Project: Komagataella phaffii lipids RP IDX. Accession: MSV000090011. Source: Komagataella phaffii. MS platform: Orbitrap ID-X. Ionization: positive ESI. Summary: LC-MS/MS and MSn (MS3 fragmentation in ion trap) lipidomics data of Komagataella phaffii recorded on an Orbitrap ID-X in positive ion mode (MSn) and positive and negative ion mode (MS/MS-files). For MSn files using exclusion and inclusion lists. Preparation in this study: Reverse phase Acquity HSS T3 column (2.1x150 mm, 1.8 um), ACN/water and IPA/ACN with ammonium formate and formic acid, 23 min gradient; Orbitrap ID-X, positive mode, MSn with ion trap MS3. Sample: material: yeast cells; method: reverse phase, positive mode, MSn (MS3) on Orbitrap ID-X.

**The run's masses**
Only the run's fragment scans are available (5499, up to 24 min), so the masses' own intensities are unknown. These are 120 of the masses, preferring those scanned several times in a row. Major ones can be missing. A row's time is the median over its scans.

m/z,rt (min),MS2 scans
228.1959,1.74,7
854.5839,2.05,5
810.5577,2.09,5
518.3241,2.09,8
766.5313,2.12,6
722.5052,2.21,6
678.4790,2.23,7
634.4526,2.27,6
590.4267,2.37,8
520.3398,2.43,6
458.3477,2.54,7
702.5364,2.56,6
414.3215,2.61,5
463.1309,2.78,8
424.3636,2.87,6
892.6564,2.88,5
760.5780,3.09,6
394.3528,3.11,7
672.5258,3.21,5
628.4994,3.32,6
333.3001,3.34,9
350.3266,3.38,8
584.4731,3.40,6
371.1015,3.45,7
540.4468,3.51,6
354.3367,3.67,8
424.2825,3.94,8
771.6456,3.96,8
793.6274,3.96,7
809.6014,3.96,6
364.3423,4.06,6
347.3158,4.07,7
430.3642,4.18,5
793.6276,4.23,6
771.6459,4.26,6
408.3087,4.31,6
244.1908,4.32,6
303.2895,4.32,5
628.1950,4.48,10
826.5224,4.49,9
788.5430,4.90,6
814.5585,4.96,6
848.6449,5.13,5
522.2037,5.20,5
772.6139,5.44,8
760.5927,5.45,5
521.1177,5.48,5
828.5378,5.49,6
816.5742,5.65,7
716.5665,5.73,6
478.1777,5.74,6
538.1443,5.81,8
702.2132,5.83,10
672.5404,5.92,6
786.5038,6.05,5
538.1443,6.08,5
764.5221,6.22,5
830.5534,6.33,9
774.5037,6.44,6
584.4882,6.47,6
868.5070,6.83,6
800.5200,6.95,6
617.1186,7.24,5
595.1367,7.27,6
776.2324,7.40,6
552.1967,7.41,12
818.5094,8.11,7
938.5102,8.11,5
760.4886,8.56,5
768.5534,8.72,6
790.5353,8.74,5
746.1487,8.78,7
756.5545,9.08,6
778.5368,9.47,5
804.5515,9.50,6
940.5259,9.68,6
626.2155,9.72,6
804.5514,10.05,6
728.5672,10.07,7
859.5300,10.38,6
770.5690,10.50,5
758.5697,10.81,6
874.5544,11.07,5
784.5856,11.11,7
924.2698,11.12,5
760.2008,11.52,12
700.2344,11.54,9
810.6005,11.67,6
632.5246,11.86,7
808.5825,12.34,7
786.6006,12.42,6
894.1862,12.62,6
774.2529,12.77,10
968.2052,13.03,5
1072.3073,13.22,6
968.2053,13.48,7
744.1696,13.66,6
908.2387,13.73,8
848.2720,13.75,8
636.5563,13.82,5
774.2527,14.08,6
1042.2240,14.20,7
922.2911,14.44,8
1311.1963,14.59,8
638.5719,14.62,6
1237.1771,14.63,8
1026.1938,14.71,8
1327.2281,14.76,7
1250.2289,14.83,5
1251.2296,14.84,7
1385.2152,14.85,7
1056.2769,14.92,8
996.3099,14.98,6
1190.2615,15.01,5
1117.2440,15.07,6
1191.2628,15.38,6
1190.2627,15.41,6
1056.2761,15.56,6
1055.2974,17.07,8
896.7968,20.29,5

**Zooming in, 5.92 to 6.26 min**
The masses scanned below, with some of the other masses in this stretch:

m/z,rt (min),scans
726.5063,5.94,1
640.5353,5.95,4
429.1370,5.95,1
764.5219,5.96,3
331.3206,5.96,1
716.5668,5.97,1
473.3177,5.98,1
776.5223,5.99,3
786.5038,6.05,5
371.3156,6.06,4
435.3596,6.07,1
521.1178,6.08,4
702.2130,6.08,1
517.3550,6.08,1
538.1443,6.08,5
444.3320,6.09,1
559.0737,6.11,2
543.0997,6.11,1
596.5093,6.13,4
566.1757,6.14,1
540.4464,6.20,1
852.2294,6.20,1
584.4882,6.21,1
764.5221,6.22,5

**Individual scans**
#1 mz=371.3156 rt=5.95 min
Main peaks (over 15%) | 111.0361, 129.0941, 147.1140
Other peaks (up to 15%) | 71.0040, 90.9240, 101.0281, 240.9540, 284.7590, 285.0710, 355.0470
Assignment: The ion is C22H43O4+. A better scan would help confirm this. Some main peaks are unassigned, so the spectrum may be mixed.

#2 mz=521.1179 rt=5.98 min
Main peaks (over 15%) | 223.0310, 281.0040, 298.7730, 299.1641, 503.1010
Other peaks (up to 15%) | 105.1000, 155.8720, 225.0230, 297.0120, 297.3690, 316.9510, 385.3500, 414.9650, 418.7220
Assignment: Reads as siloxane background ion. A better scan would help confirm this.

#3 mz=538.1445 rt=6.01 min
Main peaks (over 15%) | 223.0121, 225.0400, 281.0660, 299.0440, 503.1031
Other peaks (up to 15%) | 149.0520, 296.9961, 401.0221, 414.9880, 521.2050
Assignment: Reads as siloxane background ion. A better scan would help confirm this.

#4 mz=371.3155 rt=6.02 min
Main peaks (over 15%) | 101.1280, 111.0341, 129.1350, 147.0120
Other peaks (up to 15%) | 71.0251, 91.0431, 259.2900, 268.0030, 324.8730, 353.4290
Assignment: The ion is C22H43O4+. A better scan would help confirm this. Some main peaks are unassigned, so the spectrum may be mixed.

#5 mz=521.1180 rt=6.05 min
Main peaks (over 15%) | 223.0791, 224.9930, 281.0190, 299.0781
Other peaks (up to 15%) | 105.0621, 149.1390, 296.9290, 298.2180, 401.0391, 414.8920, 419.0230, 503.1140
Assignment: Reads as siloxane background ion. A better scan would help confirm this.

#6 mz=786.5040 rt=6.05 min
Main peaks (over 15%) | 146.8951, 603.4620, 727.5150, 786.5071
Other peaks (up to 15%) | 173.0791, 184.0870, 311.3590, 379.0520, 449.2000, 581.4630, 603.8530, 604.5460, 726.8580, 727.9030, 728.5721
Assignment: Best ion formula, uncertain: C43H74NNaO8P+.

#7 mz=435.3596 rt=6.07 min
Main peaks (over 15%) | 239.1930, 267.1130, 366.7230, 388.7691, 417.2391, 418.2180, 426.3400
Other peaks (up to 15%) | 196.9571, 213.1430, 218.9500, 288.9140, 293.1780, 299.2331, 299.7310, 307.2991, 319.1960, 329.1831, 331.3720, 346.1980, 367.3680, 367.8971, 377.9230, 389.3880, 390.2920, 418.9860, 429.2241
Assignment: Best ion formula, uncertain: C24H52O4P+. Some main peaks are unassigned, so the spectrum may be mixed.

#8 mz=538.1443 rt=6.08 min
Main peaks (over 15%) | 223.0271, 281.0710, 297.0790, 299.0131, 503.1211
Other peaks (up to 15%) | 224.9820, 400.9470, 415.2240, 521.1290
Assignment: Reads as siloxane background ion. A better scan would help confirm this.

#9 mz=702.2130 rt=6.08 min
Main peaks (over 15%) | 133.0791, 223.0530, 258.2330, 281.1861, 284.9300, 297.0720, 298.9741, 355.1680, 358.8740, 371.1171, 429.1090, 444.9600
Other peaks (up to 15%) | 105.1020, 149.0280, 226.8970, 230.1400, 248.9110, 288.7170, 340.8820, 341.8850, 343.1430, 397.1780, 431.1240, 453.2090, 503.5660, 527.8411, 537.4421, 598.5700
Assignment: Reads as siloxane background ion. A better scan would help confirm this.

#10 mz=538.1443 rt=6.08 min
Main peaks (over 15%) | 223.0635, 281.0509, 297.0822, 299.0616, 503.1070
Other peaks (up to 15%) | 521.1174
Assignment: Mass differences fit NH3 to 521.1174, H2O + NH3 to 503.1070. No confident formula. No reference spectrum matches.

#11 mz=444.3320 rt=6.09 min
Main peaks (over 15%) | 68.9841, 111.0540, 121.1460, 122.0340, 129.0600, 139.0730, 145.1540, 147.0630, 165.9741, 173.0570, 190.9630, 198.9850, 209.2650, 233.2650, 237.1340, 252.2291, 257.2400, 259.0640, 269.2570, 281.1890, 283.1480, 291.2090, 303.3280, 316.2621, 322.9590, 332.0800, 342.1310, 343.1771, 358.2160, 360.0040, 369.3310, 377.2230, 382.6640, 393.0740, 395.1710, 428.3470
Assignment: Best ion formula, uncertain: C24H46NO6+. Some main peaks are unassigned, so the spectrum may be mixed.

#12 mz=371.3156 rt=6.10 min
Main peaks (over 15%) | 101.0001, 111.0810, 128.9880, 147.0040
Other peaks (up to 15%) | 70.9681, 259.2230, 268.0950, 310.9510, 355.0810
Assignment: The ion is C22H43O4+. A better scan would help confirm this. Some main peaks are unassigned, so the spectrum may be mixed.

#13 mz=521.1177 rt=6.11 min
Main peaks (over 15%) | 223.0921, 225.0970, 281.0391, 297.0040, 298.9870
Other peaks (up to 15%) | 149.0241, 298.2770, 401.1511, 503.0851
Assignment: Reads as siloxane background ion. A better scan would help confirm this.

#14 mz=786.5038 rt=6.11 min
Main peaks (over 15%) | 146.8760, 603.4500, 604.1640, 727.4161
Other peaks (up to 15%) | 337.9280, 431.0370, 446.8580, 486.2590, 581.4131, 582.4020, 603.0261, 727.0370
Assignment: Best ion formula, uncertain: C43H74NNaO8P+.
Peak formulas, by exact mass:
  m/z 486.2590 C22H42NNaO7P+
  m/z 582.4020 C34H58NNaO3P+
  m/z 603.4500 C35H65NaO4P+

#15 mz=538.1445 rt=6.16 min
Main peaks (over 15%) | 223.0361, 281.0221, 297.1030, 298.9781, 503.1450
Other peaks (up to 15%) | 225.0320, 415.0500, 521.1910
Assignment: Reads as siloxane background ion. A better scan would help confirm this.

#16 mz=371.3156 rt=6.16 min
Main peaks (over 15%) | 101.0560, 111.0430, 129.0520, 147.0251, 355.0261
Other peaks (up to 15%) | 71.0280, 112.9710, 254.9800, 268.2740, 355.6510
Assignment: The ion is C22H43O4+. Some main peaks are unassigned, so the spectrum may be mixed.

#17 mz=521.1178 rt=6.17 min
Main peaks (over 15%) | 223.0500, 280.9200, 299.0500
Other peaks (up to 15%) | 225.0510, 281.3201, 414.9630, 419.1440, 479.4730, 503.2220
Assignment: Reads as siloxane background ion. A better scan would help confirm this.

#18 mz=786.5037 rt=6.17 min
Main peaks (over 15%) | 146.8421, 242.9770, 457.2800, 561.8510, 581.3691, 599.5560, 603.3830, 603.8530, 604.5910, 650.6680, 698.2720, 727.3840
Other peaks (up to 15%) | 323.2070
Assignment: The ion is C43H74NNaO8P+. Another ion of the same compound would help confirm this.

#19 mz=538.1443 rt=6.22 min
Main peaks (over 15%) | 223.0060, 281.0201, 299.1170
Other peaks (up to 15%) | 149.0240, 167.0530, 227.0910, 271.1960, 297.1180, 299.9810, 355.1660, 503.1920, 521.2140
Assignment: Reads as siloxane background ion. A better scan would help confirm this.

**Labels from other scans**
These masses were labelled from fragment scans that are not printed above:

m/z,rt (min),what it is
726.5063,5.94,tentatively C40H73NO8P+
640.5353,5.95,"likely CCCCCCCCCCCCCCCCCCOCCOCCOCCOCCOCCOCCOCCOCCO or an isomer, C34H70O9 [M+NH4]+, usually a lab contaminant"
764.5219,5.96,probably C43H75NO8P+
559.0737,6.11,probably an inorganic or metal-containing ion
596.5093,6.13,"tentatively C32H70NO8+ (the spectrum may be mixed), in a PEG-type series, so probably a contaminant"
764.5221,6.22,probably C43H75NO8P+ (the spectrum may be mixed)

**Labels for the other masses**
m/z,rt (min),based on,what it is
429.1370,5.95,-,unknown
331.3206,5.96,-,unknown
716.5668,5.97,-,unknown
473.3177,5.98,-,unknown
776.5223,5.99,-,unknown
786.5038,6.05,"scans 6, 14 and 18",tentatively C43H74NNaO8P+
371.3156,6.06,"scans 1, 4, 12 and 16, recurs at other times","probably C22H43O4+ (the spectrum may be mixed) (perhaps background, or a peak's tail)"
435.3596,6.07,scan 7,tentatively C24H52O4P+ (the spectrum may be mixed)
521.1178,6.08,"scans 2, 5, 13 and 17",probably a siloxane background ion
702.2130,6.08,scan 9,probably a siloxane background ion
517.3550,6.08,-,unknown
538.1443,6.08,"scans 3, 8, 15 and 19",probably a siloxane background ion
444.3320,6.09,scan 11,tentatively C24H46NO6+ (the spectrum may be mixed)
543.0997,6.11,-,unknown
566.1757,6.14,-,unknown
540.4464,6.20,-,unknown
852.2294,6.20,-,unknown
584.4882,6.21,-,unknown